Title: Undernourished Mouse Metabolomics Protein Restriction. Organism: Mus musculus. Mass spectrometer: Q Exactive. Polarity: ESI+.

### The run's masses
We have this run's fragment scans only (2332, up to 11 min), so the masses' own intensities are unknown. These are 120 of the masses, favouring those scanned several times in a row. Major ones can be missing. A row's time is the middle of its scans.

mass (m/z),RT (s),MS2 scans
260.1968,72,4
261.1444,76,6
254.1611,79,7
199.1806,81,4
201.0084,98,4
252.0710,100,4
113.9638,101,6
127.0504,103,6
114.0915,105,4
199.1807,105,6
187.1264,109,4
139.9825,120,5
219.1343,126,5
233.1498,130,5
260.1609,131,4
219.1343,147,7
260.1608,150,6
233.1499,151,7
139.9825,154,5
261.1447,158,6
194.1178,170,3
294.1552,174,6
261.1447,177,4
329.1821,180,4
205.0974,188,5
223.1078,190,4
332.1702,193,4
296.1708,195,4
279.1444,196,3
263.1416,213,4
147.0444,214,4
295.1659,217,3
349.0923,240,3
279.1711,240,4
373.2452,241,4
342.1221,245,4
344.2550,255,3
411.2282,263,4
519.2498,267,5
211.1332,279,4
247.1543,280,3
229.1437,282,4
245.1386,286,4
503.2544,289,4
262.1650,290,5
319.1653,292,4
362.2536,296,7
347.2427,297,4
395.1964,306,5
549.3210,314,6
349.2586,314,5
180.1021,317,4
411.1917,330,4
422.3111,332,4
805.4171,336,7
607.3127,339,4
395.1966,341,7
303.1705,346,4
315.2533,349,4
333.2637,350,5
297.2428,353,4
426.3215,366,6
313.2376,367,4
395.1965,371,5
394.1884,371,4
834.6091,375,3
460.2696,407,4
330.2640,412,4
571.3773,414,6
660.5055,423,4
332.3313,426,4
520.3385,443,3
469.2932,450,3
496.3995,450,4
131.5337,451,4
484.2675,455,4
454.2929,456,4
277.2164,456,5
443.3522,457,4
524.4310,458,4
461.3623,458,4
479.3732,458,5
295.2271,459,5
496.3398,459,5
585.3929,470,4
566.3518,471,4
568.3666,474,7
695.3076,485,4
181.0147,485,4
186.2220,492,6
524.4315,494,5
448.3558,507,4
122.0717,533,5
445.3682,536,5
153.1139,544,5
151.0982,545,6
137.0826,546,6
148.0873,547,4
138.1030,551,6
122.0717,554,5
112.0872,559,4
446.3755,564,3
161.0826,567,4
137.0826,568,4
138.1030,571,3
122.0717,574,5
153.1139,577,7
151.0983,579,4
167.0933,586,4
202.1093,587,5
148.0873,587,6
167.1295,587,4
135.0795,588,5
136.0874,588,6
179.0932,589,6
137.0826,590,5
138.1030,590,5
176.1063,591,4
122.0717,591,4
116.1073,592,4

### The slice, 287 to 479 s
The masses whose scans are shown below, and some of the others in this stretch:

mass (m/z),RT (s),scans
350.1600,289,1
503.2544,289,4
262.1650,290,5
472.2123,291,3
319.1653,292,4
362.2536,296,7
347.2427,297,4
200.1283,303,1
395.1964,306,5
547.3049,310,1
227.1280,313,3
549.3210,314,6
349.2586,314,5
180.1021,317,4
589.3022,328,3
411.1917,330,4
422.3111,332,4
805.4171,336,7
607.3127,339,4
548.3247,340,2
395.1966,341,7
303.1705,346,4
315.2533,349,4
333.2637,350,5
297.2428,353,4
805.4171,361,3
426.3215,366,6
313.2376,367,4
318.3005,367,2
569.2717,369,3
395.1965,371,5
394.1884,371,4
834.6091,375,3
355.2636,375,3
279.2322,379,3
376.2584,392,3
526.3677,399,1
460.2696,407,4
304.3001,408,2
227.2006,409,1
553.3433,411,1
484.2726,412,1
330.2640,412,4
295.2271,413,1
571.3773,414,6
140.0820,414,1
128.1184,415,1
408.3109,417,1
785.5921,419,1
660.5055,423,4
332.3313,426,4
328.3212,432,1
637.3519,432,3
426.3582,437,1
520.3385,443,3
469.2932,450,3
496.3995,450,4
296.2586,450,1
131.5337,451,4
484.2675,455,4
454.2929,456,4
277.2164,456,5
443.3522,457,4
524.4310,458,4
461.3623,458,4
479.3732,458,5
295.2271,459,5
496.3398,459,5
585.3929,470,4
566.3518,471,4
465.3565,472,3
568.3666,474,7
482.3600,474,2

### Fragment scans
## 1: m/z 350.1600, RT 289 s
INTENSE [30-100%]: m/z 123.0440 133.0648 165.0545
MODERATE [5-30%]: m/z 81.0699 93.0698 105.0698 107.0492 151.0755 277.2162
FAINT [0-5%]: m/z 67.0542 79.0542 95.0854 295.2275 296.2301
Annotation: Ion C18H24NO6+, likely [M+NH4]+ of C18H20O6; structure open. Confidence 0.94.
Peaks:
67.0542 = C5H7+
79.0542 = C6H7+
81.0699 = C6H9+
93.0698 = C7H9+
95.0854 = C7H11+
105.0698 = C8H9+
107.0492 = C7H7O+
123.0440 = C7H7O2+
133.0648 = C9H9O+
151.0755 = C9H11O2+
165.0545 = C9H9O3+

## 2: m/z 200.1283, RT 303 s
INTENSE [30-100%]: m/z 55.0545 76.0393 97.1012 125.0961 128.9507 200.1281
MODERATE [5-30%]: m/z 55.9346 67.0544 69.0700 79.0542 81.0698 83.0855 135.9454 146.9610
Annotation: The ion is C10H18NO3+. Confidence 1.00. Class: Carboxylic acids and derivatives.
Peaks:
55.0545 = C4H7+
67.0544 = C5H7+
69.0700 = C5H9+
76.0393 = C2H6NO2+
79.0542 = C6H7+
81.0698 = C6H9+
83.0855 = C6H11+
97.1012 = C7H13+
125.0961 = C8H13O+ (loss of C2H5NO2)
200.1281 = C10H18NO3+ precursor

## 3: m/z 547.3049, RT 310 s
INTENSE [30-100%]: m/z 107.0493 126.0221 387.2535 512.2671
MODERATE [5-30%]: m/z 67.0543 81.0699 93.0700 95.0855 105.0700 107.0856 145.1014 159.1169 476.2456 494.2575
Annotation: The ion is C26H47N2O8S+. Another ion of the same compound would help confirm this. Confidence 0.90.
Peaks:
67.0543 = C5H7+
81.0699 = C6H9+
93.0700 = C7H9+
95.0855 = C7H11+
105.0700 = C8H9+
107.0493 = C7H7O+
107.0856 = C8H11+
126.0221 = C2H8NO3S+
145.1014 = C11H13+
159.1169 = C12H15+
387.2535 = C24H35O4+
476.2456 = C26H38NO5S+
494.2575 = C26H40NO6S+ (loss of 2 H2O + NH3)
512.2671 = C26H42NO7S+ (loss of H2O + NH3)

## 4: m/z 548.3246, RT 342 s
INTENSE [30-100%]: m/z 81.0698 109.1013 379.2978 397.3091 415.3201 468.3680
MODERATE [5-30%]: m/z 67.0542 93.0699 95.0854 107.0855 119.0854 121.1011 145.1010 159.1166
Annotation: The ion is C27H50NO8S+. Confidence 1.00. Class: Steroids and steroid derivatives.
Peaks:
67.0542 = C5H7+
81.0698 = C6H9+
93.0699 = C7H9+
95.0854 = C7H11+
107.0855 = C8H11+
109.1013 = C8H13+
119.0854 = C9H11+
121.1011 = C9H13+
145.1010 = C11H13+
159.1166 = C12H15+
468.3680 = C27H50NO5+ (loss of SO3)

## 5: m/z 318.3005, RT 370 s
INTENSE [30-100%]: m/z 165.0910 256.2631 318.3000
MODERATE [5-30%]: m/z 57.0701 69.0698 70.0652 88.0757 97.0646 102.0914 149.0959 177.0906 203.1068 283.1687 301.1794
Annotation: The ion is C18H40NO3+. Confidence 0.96.
Peaks:
57.0701 = C4H9+
69.0698 = C5H9+
70.0652 = C4H8N+
88.0757 = C4H10NO+
97.0646 = C6H9O+
102.0914 = C5H12NO+
256.2631 = C16H34NO+ (loss of C2H6O2)
318.3000 = C18H40NO3+ precursor

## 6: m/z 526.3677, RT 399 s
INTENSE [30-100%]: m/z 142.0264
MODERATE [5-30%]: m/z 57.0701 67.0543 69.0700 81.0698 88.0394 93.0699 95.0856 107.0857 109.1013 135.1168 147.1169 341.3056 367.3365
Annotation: Ion C29H53NO5P+; neutral C29H52NO5P, RDBE 5; structure open.
Peaks:
57.0701 = C4H9+
67.0543 = C5H7+
69.0700 = C5H9+
81.0698 = C6H9+
88.0394 = C3H6NO2+
93.0699 = C7H9+
95.0856 = C7H11+
107.0857 = C8H11+
109.1013 = C8H13+
135.1168 = C10H15+
142.0264 = C2H9NO4P+
147.1169 = C11H15+
367.3365 = C27H43+

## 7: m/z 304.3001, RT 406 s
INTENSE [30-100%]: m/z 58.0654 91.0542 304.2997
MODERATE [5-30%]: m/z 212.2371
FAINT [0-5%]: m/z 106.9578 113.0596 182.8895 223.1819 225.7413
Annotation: [M]+ of C21H38N: Benzododecinium, CCCCCCCCCCCC[N+](C)(C)Cc1ccccc1, or an isomer much like it. Confidence 0.97. Class: Benzene and substituted derivatives.
Peaks:
58.0654 = C3H8N+
91.0542 = C7H7+
212.2371 = C14H30N+ (loss of C7H8)
304.2997 = C21H38N+ precursor

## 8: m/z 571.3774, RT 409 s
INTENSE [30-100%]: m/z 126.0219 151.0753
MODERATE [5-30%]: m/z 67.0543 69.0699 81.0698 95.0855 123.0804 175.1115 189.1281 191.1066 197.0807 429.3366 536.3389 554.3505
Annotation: Ion C30H55N2O6S+, likely [M+NH4]+ of C30H51NO6S; structure open. Confidence 0.98. Class: Prenol lipids.
Structure candidates for C30H51NO6S [M+NH4]+, most likely first:
Cc1c(O)cc2c(c1C)OC(C)(CCCC(C)CCCC(C)CCCC(C)C(=O)NCCS(=O)(=O)O)CC2 (in silico) (0.20)
not listed (0.80)
Peaks:
67.0543 = C5H7+
69.0699 = C5H9+
81.0698 = C6H9+
95.0855 = C7H11+
123.0804 = C8H11O+
126.0219 = C2H8NO3S+
151.0753 = C9H11O2+
175.1115 = C12H15O+
189.1281 = C13H17O+
191.1066 = C12H15O2+
197.0807 = C10H13O4+
429.3366 = C28H45O3+
536.3389 = C30H50NO5S+ (loss of H2O + NH3)
554.3505 = C30H52NO6S+ (loss of NH3)

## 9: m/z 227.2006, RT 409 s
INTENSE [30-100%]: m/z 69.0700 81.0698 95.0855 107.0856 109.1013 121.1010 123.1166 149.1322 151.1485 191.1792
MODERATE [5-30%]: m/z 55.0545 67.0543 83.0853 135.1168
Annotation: Ion C14H27O2+, likely [M+H]+ of C14H26O2; structure open. Confidence 0.95.
Peaks:
55.0545 = C4H7+
67.0543 = C5H7+
69.0700 = C5H9+
81.0698 = C6H9+
83.0853 = C6H11+
95.0855 = C7H11+
107.0856 = C8H11+
109.1013 = C8H13+
121.1010 = C9H13+
123.1166 = C9H15+
149.1322 = C11H17+
151.1485 = C11H19+ (loss of C3H8O2)
191.1792 = C14H23+ (loss of 2 H2O)

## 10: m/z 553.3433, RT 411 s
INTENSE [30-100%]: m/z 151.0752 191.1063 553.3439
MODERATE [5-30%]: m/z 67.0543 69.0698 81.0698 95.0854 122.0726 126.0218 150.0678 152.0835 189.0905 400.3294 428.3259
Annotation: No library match. No formula scored well. Fragments with one fitting formula: 95.0854 C7H11+, 81.0698 C6H9+, 69.0698 C5H9+, 67.0543 C5H7+.

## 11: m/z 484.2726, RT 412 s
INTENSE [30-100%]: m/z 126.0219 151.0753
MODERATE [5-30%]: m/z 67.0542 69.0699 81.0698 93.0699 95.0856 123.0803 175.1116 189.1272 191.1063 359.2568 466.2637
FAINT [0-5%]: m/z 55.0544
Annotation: The ion is C25H42NO6S+. Confidence 1.00. Class: Prenol lipids.
Peaks:
55.0544 = C4H7+
67.0542 = C5H7+
69.0699 = C5H9+
81.0698 = C6H9+
93.0699 = C7H9+
95.0856 = C7H11+
123.0803 = C8H11O+
126.0219 = C2H8NO3S+
151.0753 = C9H11O2+
175.1116 = C12H15O+
189.1272 = C13H17O+
191.1063 = C12H15O2+
359.2568 = C23H35O3+
466.2637 = C25H40NO5S+ (loss of H2O)

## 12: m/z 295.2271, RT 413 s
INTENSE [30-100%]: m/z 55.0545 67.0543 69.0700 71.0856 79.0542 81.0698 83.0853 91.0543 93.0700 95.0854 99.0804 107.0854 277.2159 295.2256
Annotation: The ion is C18H31O3+. Confidence 1.00.
Peaks:
55.0545 = C4H7+
67.0543 = C5H7+
69.0700 = C5H9+
71.0856 = C5H11+
79.0542 = C6H7+
81.0698 = C6H9+
83.0853 = C6H11+
91.0543 = C7H7+
93.0700 = C7H9+
95.0854 = C7H11+
99.0804 = C6H11O+
107.0854 = C8H11+
277.2159 = C18H29O2+ (loss of H2O)
295.2256 = C18H31O3+ precursor

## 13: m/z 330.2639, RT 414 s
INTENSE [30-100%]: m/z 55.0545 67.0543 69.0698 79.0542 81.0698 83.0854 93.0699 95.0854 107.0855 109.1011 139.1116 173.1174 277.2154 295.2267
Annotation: Ion C18H36NO4+, likely [M+NH4]+ of C18H32O4; structure open. Confidence 0.99.
Peaks:
55.0545 = C4H7+
67.0543 = C5H7+
69.0698 = C5H9+
79.0542 = C6H7+
81.0698 = C6H9+
83.0854 = C6H11+
93.0699 = C7H9+
95.0854 = C7H11+
107.0855 = C8H11+
109.1011 = C8H13+
139.1116 = C9H15O+
173.1174 = C9H17O3+
277.2154 = C18H29O2+ (loss of 2 H2O + NH3)
295.2267 = C18H31O3+ (loss of H2O + NH3)

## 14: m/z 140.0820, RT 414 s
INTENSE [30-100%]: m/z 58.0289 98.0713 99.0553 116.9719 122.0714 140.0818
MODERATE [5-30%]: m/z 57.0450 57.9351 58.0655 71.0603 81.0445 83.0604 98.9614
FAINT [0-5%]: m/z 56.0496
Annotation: The ion is C6H10N3O+. Confidence 0.98.
Peaks:
56.0496 = C3H6N+ (loss of C3H4N2O)
57.0450 = C2H5N2+ (loss of C4H5NO)
58.0289 = C2H4NO+ (loss of C4H6N2)
58.0655 = C3H8N+ (loss of C3H2N2O)
71.0603 = C3H7N2+ (loss of C3H3NO)
81.0445 = C4H5N2+ (loss of C2H5NO)
83.0604 = C4H7N2+ (loss of C2H3NO)
98.0713 = C4H8N3+ (loss of C2H2O)
99.0553 = C4H7N2O+ (loss of C2H3N)
122.0714 = C6H8N3+ (loss of H2O)
140.0818 = C6H10N3O+ precursor

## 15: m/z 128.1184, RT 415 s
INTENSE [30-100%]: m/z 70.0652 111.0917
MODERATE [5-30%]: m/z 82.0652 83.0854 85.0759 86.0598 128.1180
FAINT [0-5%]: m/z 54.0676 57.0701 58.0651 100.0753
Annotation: Ion C6H14N3+, likely [M+H]+ of C6H13N3; structure open. Confidence 0.90.
Structure candidates for C6H13N3 [M+H]+, most likely first:
2-(2-methyl-4,5-dihydroimidazol-1-yl)ethanamine, CC1=NCCN1CCN (0.23)
(2-methyl-1,4,5,6-tetrahydropyrimidin-6-yl)methanamine, CC1=NCCC(CN)N1 (0.06)
2,6-dimethyl-1,4,5,6-tetrahydropyrimidin-4-amine, CC1=NC(N)CC(C)N1 (0.04)
not listed (0.67)
Peaks:
70.0652 = C4H8N+ (loss of C2H6N2)
82.0652 = C5H8N+ (loss of CH6N2)
85.0759 = C4H9N2+ (loss of C2H5N)
111.0917 = C6H11N2+ (loss of NH3)
128.1180 = C6H14N3+ precursor

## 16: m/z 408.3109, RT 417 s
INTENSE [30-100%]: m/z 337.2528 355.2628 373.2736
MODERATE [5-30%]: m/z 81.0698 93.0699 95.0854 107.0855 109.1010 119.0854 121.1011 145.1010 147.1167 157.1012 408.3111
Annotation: The ion is C24H42NO4+. Confidence 1.00. Class: Steroids and steroid derivatives.
Structure candidates for C24H38O4 [M+NH4]+, most likely first:
Apocholic acid, CC(CCC(=O)O)C1CCC2=C3CCC4CC(O)CCC4(C)C3CC(O)C21C (0.37)
7alpha-hydroxy-3-oxo-5beta-cholan-24-oate, CC(CCC(=O)O)C1CCC2C3C(O)CC4CC(=O)CCC4(C)C3CCC12C (0.07)
not listed (0.56)
Peaks:
81.0698 = C6H9+
93.0699 = C7H9+
95.0854 = C7H11+
107.0855 = C8H11+
109.1010 = C8H13+
119.0854 = C9H11+
121.1011 = C9H13+
145.1010 = C11H13+
147.1167 = C11H15+
157.1012 = C12H13+
337.2528 = C24H33O+
355.2628 = C24H35O2+ (loss of 2 H2O + NH3)
373.2736 = C24H37O3+ (loss of H2O + NH3)
408.3111 = C24H42NO4+ precursor

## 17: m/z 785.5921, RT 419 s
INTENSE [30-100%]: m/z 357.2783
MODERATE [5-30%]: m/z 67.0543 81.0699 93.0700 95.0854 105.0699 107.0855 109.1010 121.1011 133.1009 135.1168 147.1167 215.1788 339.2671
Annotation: The ion is C48H81O8+. Confidence 1.00. Class: Steroids and steroid derivatives.
Peaks:
67.0543 = C5H7+
81.0699 = C6H9+
93.0700 = C7H9+
95.0854 = C7H11+
105.0699 = C8H9+
107.0855 = C8H11+
109.1010 = C8H13+
121.1011 = C9H13+
133.1009 = C10H13+
135.1168 = C10H15+
147.1167 = C11H15+
215.1788 = C16H23+
339.2671 = C24H35O+
357.2783 = C24H37O2+

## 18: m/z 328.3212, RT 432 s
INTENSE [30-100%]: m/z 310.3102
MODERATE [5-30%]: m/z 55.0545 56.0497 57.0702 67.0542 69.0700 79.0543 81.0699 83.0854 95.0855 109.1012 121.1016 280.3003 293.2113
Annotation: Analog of SPB 17:1;O2; mass difference +42.0470, +C3H6. 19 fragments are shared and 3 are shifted. That gives C20H41NO2 ([M+H]+). Suggests C3H6 more (longer chain). Treat the relationship as a lead only.
Peaks:
55.0545 = C4H7+
56.0497 = C3H6N+
57.0702 = C4H9+
67.0542 = C5H7+
69.0700 = C5H9+
79.0543 = C6H7+
81.0699 = C6H9+
83.0854 = C6H11+
95.0855 = C7H11+
109.1012 = C8H13+
121.1016 = C9H13+
280.3003 = C19H38N+ (loss of CH4O2)
310.3102 = C20H40NO+ (loss of H2O)

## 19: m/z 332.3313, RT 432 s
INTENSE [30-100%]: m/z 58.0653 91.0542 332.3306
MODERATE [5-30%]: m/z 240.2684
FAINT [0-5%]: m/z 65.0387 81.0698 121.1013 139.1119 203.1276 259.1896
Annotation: The ion is C23H42N+. Confidence 1.00. Class: Benzene and substituted derivatives.
Peaks:
58.0653 = C3H8N+
91.0542 = C7H7+
240.2684 = C16H34N+ (loss of C7H8)
332.3306 = C23H42N+ precursor

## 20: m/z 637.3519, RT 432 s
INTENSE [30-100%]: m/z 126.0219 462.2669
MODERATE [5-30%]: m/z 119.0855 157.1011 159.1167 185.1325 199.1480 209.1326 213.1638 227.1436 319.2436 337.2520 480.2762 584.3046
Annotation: Ion C33H53N2O8S+, likely [M+NH4]+ of C33H49NO8S; structure open. Confidence 0.95. Class: Steroids and steroid derivatives.
Structure candidates for C33H49NO8S [M+NH4]+, most likely first:
CC(CCC(=O)NCCS(=O)(=O)O)C1CCC2C3C(O)CC4CC(OC(=O)c5ccccc5)CCC4(C)C3CC(O)C12C (in silico) (0.19)
CC(CCC(=O)NCCS(=O)(=O)O)C1CCC2C3C(O)CC4CC(O)CCC4(C)C3CC(OC(=O)c3ccccc3)C12C (in silico) (0.03)
not listed (0.78)
Peaks:
119.0855 = C9H11+
126.0219 = C2H8NO3S+
157.1011 = C12H13+
159.1167 = C12H15+
185.1325 = C14H17+
199.1480 = C15H19+
213.1638 = C16H21+
227.1436 = C16H19O+
462.2669 = C26H40NO4S+
480.2762 = C26H42NO5S+
584.3046 = C33H46NO6S+ (loss of 2 H2O + NH3)

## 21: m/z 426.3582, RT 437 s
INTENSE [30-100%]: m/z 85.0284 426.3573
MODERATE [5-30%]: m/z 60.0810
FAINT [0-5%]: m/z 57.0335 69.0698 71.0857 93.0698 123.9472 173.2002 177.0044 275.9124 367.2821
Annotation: [M+H]+ of CAR 18:1, C25H47NO4 (rule-based lipid annotation). Double-bond position and branching are not determined.
Peaks:
60.0810 = C3H10N+
85.0284 = C4H5O2+
426.3573 = C25H48NO4+ precursor

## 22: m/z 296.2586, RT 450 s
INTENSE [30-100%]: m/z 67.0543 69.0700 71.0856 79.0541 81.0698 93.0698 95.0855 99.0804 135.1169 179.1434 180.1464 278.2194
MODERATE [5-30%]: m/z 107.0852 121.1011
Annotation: Ion formula probably C18H34NO2+. Confidence 0.71.
Peaks:
67.0543 = C5H7+
69.0700 = C5H9+
71.0856 = C5H11+
79.0541 = C6H7+
81.0698 = C6H9+
93.0698 = C7H9+
95.0855 = C7H11+
99.0804 = C6H11O+
107.0852 = C8H11+
121.1011 = C9H13+
135.1169 = C10H15+
179.1434 = C12H19O+

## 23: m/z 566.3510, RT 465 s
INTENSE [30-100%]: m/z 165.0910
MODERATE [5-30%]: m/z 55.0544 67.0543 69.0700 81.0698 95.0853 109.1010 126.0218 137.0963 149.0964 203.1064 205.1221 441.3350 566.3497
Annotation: Ion formula probably C31H52NO6S+. This scan alone may not settle the call. Confidence 0.78.
Peaks:
55.0544 = C4H7+
67.0543 = C5H7+
69.0700 = C5H9+
81.0698 = C6H9+
95.0853 = C7H11+
109.1010 = C8H13+
126.0218 = C2H8NO3S+
137.0963 = C9H13O+
149.0964 = C10H13O+
165.0910 = C10H13O2+
203.1064 = C13H15O2+
205.1221 = C13H17O2+
441.3350 = C29H45O3+
566.3497 = C31H52NO6S+ precursor

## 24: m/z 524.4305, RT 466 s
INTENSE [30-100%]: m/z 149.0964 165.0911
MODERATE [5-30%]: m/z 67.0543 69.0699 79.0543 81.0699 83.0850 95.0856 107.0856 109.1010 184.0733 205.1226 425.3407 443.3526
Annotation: Ion C31H58NO5+, likely [M+NH4]+ of C31H54O5; structure open. Confidence 0.78.
Peaks:
67.0543 = C5H7+
69.0699 = C5H9+
79.0543 = C6H7+
81.0699 = C6H9+
83.0850 = C6H11+
95.0856 = C7H11+
107.0856 = C8H11+
109.1010 = C8H13+
149.0964 = C10H13O+
165.0911 = C10H13O2+
205.1226 = C13H17O2+
425.3407 = C29H45O2+
443.3526 = C29H47O3+

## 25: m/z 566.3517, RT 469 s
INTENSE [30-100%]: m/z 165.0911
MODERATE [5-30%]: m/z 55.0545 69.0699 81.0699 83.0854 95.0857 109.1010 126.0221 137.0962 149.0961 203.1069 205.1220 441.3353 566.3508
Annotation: Ion formula probably C31H52NO6S+. Confidence 0.80.
Peaks:
55.0545 = C4H7+
69.0699 = C5H9+
81.0699 = C6H9+
83.0854 = C6H11+
95.0857 = C7H11+
109.1010 = C8H13+
126.0221 = C2H8NO3S+
137.0962 = C9H13O+
149.0961 = C10H13O+
165.0911 = C10H13O2+
203.1069 = C13H15O2+
205.1220 = C13H17O2+
441.3353 = C29H45O3+
566.3508 = C31H52NO6S+ precursor

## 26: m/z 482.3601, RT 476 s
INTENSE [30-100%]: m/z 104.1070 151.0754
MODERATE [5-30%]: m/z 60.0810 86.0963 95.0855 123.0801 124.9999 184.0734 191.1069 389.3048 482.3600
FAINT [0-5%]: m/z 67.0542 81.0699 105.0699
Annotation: A weak lead: LPC O-16:0, C24H52NO6P, [M+H]+. Confidence 0.55.
Peaks:
60.0810 = C3H10N+
81.0699 = C6H9+
86.0963 = C5H12N+
95.0855 = C7H11+
104.1070 = C5H14NO+
105.0699 = C8H9+
123.0801 = C8H11O+
124.9999 = C2H6O4P+
151.0754 = C9H11O2+
184.0734 = C5H15NO4P+
191.1069 = C12H15O2+
482.3600 = C24H53NO6P+ precursor

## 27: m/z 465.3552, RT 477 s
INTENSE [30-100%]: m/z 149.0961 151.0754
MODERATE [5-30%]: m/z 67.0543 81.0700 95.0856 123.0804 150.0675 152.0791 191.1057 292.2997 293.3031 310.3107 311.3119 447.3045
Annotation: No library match. No formula scored well. Fragments with one fitting formula: 149.0961 C10H13O+, 123.0804 C8H11O+, 95.0856 C7H11+, 81.0700 C6H9+, 67.0543 C5H7+.

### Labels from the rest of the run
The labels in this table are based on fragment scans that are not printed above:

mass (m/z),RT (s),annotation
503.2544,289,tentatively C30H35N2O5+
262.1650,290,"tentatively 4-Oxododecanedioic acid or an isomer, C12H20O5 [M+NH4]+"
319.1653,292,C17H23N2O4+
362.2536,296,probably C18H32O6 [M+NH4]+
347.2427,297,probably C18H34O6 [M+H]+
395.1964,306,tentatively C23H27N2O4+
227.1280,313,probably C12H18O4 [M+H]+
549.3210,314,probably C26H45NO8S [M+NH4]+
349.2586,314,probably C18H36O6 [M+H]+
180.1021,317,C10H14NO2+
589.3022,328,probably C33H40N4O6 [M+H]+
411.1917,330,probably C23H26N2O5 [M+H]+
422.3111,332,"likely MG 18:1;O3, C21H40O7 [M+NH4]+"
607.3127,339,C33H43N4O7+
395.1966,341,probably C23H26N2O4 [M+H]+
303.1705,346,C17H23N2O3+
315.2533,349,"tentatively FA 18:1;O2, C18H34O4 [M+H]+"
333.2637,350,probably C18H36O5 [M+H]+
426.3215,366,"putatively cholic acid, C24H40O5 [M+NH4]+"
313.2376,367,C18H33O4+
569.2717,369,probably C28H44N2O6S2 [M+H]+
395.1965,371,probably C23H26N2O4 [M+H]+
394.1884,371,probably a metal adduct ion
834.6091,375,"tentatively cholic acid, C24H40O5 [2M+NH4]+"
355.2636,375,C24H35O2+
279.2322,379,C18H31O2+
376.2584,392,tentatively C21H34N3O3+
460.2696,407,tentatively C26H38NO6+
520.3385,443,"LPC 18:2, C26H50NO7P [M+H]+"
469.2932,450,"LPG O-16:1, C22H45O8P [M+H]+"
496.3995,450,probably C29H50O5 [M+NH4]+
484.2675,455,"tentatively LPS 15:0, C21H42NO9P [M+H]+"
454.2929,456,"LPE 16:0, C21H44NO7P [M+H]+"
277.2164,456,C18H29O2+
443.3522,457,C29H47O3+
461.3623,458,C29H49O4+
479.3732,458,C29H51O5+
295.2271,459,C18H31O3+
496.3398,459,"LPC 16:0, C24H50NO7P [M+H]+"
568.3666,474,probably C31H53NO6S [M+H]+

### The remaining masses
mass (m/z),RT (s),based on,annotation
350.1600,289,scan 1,probably C18H20O6 [M+NH4]+
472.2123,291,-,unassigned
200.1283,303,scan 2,C10H18NO3+
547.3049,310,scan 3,probably C26H47N2O8S+
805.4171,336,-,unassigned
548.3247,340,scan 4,C27H50NO8S+
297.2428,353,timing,probably [M+H-H2O]+ of the molecule that gives 315.2533 (tentatively FA 18:1;O2)
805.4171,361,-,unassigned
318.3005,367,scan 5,C18H40NO3+
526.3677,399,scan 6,C29H53NO5P+
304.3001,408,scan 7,"Benzododecinium or an isomer, C21H38N [M]+, usually a lab contaminant"
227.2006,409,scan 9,probably C14H26O2 [M+H]+
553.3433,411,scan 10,unassigned
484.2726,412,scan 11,C25H42NO6S+
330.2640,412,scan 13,probably C18H32O4 [M+NH4]+
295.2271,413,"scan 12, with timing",probably [M+H-H2O]+ of the molecule that gives 330.2640 (C18H32O4)
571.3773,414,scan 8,probably C30H51NO6S [M+NH4]+
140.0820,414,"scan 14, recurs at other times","C6H10N3O+ (perhaps background, or a peak's tail)"
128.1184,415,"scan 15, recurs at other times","probably C6H13N3 [M+H]+ (perhaps background, or a peak's tail)"
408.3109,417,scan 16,C24H42NO4+
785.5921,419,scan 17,C48H81O8+
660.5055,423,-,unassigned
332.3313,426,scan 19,C23H42N+
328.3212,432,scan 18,probably C20H41NO2 [M+H]+
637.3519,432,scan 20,probably C33H49NO8S [M+NH4]+
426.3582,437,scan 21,"CAR 18:1, C25H47NO4 [M+H]+"
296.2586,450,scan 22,tentatively C18H34NO2+
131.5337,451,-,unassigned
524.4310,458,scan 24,probably C31H54O5 [M+NH4]+
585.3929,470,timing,probably [M+NH4]+ of the molecule that gives 568.3666 (C31H53NO6S)
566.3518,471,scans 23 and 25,tentatively C31H52NO6S+
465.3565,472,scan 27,unassigned
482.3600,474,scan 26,"tentatively LPC O-16:0, C24H52NO6P [M+H]+"

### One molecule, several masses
- At 349 s, 2 masses probably come from one molecule, tentatively FA 18:1;O2 (C18H34O4): 315.2533 [M+H]+ and 297.2428 [M+H-H2O]+.
- At 412 s, 2 masses probably come from one molecule, C18H32O4: 330.2640 [M+NH4]+ and 295.2271 [M+H-H2O]+.
- At 474 s, 2 masses probably come from one molecule, C31H53NO6S: 568.3666 [M+H]+ and 585.3929 [M+NH4]+.